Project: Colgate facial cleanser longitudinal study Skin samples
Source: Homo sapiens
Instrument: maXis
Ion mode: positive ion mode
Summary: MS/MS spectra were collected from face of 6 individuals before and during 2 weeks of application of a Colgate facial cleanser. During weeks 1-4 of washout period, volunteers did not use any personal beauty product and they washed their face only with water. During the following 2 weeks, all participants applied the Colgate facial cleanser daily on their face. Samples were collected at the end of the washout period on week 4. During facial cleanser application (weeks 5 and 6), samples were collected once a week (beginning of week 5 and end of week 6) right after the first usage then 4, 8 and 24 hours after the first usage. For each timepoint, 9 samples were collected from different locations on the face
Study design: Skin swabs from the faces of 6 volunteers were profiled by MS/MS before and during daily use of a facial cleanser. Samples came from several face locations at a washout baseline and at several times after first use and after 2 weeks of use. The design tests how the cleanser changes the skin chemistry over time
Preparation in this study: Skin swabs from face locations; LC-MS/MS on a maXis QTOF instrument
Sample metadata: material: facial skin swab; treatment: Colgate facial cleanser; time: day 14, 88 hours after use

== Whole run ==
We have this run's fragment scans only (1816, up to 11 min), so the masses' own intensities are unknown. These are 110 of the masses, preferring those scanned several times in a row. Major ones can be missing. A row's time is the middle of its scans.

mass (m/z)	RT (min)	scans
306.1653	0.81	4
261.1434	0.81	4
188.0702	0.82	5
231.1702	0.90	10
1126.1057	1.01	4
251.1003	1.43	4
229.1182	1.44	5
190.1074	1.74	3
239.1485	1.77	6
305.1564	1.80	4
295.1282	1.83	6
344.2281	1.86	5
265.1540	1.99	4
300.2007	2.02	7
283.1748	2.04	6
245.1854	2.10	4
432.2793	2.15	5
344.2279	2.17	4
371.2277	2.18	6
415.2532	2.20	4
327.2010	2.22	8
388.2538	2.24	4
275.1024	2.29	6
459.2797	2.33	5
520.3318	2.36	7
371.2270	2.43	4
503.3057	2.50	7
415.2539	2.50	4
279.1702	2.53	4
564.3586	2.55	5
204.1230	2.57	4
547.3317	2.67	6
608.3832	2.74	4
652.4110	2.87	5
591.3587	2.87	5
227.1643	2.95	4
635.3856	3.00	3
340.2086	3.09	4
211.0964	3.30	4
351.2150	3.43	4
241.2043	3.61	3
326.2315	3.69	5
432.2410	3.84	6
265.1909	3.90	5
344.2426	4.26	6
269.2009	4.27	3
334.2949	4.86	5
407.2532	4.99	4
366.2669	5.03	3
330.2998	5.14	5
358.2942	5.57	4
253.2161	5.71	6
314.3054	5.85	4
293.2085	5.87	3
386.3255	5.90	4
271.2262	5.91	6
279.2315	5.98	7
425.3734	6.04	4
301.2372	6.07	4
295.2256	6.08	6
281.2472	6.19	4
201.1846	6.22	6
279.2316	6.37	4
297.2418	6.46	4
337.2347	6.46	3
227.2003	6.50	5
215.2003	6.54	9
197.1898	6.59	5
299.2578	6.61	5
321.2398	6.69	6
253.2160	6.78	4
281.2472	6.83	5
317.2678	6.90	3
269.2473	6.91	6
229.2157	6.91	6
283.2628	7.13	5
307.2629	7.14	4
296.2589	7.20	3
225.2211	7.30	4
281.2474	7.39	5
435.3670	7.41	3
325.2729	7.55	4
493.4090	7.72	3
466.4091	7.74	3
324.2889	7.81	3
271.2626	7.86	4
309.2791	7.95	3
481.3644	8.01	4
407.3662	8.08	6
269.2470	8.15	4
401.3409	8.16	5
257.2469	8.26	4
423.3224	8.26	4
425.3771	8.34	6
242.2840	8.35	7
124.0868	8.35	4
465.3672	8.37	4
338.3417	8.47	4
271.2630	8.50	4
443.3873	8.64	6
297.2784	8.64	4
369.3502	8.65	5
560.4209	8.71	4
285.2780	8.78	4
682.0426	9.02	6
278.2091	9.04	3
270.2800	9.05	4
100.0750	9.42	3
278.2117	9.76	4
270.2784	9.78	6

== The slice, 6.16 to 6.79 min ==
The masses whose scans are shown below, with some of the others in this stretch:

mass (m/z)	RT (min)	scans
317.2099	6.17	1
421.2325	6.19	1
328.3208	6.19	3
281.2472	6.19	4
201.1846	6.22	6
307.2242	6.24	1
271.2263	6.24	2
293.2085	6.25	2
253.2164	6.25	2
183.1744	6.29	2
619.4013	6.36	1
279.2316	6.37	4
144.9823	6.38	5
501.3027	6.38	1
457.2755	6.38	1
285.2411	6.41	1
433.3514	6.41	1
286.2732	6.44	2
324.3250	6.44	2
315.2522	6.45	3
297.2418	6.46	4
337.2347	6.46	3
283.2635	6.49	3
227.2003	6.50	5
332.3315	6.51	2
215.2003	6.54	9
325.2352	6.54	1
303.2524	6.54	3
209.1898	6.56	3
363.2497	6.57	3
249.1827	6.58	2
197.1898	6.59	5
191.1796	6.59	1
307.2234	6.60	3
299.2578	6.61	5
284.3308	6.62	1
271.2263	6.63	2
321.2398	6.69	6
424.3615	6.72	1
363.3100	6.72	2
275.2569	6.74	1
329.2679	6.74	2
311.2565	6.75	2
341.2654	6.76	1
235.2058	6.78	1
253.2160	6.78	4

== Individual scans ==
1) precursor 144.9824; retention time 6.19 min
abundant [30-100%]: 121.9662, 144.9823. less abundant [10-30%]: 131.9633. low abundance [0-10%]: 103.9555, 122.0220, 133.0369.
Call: Reads as chromium adduct ion (CrC2H7NO3+).

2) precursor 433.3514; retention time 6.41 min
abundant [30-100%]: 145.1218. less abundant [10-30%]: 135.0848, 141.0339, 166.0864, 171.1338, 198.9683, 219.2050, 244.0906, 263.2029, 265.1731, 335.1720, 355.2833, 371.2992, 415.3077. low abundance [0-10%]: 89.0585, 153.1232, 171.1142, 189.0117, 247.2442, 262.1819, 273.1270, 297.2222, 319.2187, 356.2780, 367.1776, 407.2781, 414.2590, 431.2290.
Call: Best ion formula, uncertain: C24H49O6+.

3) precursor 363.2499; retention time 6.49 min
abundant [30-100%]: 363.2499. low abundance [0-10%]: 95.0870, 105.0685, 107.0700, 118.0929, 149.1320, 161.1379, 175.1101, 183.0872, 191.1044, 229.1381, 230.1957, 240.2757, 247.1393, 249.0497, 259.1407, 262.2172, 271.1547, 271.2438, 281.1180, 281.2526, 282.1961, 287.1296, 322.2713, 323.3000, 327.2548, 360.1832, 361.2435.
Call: Best ion formula, uncertain: C22H35O4+. A better scan would help confirm this.

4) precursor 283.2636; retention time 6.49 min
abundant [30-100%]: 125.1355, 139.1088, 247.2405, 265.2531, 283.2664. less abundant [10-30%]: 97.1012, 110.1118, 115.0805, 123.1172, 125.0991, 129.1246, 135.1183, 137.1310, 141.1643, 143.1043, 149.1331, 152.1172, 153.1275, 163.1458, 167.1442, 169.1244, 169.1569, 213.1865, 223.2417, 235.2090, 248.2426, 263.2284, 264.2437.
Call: Composition C18H35O2+; not identified further.

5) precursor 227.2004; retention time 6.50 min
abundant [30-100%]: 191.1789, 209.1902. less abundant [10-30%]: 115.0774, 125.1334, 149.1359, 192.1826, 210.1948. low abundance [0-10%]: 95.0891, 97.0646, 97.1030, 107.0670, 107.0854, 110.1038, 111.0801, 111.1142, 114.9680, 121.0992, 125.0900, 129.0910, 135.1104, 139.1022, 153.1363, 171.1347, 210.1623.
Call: Likely formula C14H26O2 ([M+H]+, ion C14H27O2+). A better scan would help confirm this.
Peaks: m/z 209.1902 C14H25O+ loss of H2O; m/z 191.1789 C14H23+ loss of 2 H2O; m/z 129.0910 C7H13O2+ loss of C7H14; m/z 125.1334 C9H17+; m/z 107.0854 C8H11+; m/z 97.0646 C6H9O+

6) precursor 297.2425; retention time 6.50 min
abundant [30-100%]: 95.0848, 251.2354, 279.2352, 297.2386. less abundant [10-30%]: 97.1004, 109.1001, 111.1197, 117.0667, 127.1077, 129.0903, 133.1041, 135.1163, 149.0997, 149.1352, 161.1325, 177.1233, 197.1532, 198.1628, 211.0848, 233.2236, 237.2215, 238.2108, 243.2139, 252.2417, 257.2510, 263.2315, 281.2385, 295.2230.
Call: Composition C18H33O3+; not identified further.

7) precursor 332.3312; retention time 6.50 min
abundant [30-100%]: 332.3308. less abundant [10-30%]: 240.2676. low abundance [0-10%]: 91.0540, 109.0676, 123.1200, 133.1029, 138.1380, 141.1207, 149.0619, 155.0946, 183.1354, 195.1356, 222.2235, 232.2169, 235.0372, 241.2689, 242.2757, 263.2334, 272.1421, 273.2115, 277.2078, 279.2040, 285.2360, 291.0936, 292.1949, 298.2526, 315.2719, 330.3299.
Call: Tentatively Benzyl-dimethyl-tetradecylammonium, CCCCCCCCCCCCCC[N+](C)(C)Cc1ccccc1 or a related isomer (C23H42N, [M]+). Class: Benzene and substituted derivatives. A better scan would help confirm this.
Peaks: m/z 332.3308 precursor; m/z 240.2676 C16H34N+ loss of C7H8; m/z 91.0540 C7H7+

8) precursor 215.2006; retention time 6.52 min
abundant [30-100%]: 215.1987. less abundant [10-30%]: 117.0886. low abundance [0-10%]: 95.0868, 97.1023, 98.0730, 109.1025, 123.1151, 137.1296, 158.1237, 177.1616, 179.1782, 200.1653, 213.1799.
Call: Composition C13H27O2+; not identified further. A better scan would help confirm this.

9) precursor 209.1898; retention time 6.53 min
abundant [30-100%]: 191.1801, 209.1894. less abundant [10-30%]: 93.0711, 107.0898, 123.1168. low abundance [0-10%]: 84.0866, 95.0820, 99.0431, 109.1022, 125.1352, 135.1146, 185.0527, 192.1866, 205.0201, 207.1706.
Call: Appears at about the same time as scan 5, and the two masses fit one molecule, C14H26O2, as [M+H]+ there and [M+H-H2O]+ here. So this ion is probably C14H25O+.

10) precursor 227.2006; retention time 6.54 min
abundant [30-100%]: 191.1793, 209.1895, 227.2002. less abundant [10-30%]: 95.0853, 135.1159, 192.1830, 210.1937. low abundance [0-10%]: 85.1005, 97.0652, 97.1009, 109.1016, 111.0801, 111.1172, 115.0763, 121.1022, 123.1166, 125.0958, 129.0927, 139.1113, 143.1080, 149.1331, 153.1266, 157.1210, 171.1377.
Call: Tentatively delta-Tetradecalactone, CCCCCCCCCC1CCCC(=O)O1 or a related isomer (C14H26O2, [M+H]+). Class: Lactones.
Peaks: m/z 227.2002 precursor; m/z 209.1895 C14H25O+ loss of H2O; m/z 191.1793 C14H23+ loss of 2 H2O; m/z 171.1377 C10H19O2+ loss of C4H8; m/z 157.1210 C9H17O2+ loss of C5H10; m/z 153.1266 C10H17O+ loss of C4H10O; m/z 149.1331 C11H17+; m/z 139.1113 C9H15O+ loss of C5H12O; m/z 125.0958 C8H13O+; m/z 121.1022 C9H13+; m/z 115.0763 C6H11O2+; m/z 111.1172 C8H15+; m/z 111.0801 C7H11O+; m/z 109.1016 C8H13+; m/z 97.0652 C6H9O+; m/z 95.0853 C7H11+
Possible structures for C14H26O2 [M+H]+ (probability): 36% delta-Tetradecalactone, CCCCCCCCCC1CCCC(=O)O1; 7% gamma-Tetradecalactone, CCCCCCCCCCC1CCC(=O)O1; 4% 8-heptyloxocan-2-one, CCCCCCCC1CCCCCC(=O)O1; 53% other

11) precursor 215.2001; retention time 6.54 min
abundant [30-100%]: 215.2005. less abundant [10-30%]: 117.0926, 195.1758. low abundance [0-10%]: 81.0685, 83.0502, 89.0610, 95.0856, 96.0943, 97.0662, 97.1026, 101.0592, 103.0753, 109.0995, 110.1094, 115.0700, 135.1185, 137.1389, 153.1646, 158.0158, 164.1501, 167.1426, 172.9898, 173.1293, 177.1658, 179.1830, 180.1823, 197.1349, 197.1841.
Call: Composition C13H27O2+; not identified further. A better scan would help confirm this.

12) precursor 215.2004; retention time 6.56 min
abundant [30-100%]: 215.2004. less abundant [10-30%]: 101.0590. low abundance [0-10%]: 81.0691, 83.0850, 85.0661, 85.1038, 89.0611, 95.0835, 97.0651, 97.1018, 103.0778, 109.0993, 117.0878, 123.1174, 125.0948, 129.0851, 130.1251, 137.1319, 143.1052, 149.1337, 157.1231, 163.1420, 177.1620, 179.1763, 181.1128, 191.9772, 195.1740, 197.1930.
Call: Composition C13H27O2+; not identified further.

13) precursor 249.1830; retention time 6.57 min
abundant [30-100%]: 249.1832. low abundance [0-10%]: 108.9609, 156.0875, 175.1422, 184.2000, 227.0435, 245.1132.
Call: Comes out with scan 10, and together they fit one molecule, C14H26O2, as [M+H]+ there and [M+Na]+ here. That would make the ion C14H26NaO2+.

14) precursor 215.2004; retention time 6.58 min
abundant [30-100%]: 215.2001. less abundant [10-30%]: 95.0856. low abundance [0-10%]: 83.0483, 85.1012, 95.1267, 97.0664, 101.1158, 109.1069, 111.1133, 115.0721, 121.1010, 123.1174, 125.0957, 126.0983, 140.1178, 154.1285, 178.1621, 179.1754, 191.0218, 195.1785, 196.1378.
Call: Likely formula C13H26O2 ([M+H]+, ion C13H27O2+).

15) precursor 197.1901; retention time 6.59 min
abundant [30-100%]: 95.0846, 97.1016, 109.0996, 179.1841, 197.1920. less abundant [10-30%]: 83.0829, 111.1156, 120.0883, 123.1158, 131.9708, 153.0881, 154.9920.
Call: Composition C13H25O+; not identified further. A better scan would help confirm this. Much of the strong signal is not assigned to this ion.

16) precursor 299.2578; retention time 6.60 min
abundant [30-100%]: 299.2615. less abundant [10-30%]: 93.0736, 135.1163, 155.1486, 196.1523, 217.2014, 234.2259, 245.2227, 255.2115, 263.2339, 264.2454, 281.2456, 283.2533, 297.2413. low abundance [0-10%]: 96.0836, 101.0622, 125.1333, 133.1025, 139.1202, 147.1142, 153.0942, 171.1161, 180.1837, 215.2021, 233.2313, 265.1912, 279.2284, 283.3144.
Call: Small ions: 125.1333 C9H17+. No formula scored well. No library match.

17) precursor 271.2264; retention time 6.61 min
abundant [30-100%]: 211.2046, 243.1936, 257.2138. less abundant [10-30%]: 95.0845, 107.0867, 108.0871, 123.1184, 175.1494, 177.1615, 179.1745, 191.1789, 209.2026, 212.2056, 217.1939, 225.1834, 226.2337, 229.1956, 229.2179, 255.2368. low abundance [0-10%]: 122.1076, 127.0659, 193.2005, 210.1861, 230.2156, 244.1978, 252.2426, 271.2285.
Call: Likely formula C16H30O3 ([M+H]+, ion C16H31O3+).
Peaks: m/z 271.2285 precursor; m/z 243.1936 C14H27O3+ loss of C2H4; m/z 225.1834 C14H25O2+ loss of C2H6O; m/z 217.1939 C16H25+ loss of 3 H2O; m/z 211.2046 C14H27O+ loss of C2H4O2; m/z 191.1789 C14H23+; m/z 95.0845 C7H11+
Possible structures for C16H30O3 [M+H]+ (probability): 8% ethyl 3-oxotetradecanoate, CCCCCCCCCCCC(=O)CC(=O)OCC; 7% Malyngolide, CCCCCCCCCC1(CO)CCC(C)C(=O)O1; 3% ethyl 10-oxotetradecanoate, CCCCC(=O)CCCCCCCCC(=O)OCC; 82% other

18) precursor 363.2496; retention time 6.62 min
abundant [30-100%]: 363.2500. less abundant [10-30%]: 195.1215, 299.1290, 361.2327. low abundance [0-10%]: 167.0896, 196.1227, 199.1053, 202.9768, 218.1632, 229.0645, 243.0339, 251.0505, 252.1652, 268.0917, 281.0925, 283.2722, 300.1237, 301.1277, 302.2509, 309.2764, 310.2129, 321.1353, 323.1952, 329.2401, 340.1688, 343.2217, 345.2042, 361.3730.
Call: Best ion formula, uncertain: C20H36NaO4+. A better scan would help confirm this.

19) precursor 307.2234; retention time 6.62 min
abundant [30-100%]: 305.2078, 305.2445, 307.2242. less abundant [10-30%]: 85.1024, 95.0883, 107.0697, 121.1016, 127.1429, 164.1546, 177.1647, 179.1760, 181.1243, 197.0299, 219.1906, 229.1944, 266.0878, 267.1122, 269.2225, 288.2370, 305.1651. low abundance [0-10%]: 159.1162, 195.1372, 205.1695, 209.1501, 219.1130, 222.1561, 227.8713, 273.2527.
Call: Best ion formula, uncertain: C19H31O3+. A better scan would help confirm this.

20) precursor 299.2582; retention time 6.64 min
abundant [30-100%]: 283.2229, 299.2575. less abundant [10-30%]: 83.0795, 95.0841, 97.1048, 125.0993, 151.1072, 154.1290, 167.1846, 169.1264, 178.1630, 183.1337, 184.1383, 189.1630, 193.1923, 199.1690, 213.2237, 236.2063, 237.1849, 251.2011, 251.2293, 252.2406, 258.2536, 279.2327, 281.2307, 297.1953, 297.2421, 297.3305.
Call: Best ion formula, uncertain: C18H35O3+. Much of the strong signal is not assigned to this ion.

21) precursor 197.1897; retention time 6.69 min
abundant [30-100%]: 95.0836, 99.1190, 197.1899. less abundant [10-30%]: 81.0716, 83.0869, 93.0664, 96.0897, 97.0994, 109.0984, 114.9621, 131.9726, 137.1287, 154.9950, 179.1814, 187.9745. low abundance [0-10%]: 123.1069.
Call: Composition C13H25O+; not identified further. A better scan would help confirm this. Much of the strong signal is not assigned to this ion.

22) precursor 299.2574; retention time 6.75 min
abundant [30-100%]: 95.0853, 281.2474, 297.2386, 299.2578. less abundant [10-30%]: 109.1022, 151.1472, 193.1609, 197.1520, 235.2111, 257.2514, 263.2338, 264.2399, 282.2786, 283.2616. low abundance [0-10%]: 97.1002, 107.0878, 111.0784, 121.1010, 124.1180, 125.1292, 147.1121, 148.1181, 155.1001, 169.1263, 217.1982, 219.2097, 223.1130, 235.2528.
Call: Composition C18H35O3+; not identified further.

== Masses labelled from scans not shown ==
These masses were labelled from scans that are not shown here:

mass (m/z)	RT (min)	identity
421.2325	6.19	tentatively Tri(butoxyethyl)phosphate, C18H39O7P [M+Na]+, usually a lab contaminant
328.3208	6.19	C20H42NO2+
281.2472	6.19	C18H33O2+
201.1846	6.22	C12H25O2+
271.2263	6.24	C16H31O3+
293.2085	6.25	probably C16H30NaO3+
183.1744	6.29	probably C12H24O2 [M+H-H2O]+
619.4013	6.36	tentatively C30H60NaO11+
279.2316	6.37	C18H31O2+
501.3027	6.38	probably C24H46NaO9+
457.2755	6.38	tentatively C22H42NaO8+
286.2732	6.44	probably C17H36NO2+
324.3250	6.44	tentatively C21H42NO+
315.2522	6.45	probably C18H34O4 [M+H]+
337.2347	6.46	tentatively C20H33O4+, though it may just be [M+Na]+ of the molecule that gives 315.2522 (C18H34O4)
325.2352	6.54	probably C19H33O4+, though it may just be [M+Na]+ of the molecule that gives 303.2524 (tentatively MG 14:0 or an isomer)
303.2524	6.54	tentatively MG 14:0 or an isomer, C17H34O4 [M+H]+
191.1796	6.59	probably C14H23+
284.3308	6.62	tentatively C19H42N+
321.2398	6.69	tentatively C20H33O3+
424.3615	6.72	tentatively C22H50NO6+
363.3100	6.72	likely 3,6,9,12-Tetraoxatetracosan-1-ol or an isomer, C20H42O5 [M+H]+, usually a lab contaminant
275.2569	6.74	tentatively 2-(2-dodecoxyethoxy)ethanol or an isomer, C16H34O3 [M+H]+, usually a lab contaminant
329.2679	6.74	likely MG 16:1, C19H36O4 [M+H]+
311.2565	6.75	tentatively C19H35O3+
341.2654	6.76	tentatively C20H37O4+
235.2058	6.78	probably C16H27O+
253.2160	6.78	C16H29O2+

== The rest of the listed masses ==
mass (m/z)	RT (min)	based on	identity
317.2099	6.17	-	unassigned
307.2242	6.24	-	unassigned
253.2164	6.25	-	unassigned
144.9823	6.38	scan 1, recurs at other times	probably a chromium adduct ion (perhaps background, or a peak's tail)
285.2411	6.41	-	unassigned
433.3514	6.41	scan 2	tentatively C24H49O6+
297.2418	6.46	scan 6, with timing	probably [M+H-H2O]+ of the molecule that gives 315.2522 (C18H34O4)
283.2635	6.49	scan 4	probably C18H35O2+
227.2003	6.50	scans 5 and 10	tentatively delta-Tetradecalactone or an isomer, C14H26O2 [M+H]+
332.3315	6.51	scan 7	tentatively Benzyl-dimethyl-tetradecylammonium or an isomer, C23H42N [M]+, usually a lab contaminant
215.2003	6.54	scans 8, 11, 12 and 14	probably C13H26O2 [M+H]+
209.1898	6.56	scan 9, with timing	probably [M+H-H2O]+ of the molecule that gives 227.2003 (tentatively delta-Tetradecalactone or an isomer)
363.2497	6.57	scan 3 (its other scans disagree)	tentatively C22H35O4+
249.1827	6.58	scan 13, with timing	probably [M+Na]+ of the molecule that gives 227.2003 (tentatively delta-Tetradecalactone or an isomer)
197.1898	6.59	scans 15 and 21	probably C13H25O+ (the spectrum may be mixed)
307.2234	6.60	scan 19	tentatively C19H31O3+
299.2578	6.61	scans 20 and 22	tentatively C18H35O3+ (the spectrum may be mixed)
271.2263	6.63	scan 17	probably C16H30O3 [M+H]+

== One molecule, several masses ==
- At 6.45 min, 2 masses probably come from one molecule, C18H34O4: 315.2522 [M+H]+ and 297.2418 [M+H-H2O]+.
- At 6.50 min, 3 masses probably come from one molecule, tentatively delta-Tetradecalactone or an isomer (C14H26O2): 227.2003 [M+H]+, 249.1827 [M+Na]+ and 209.1898 [M+H-H2O]+.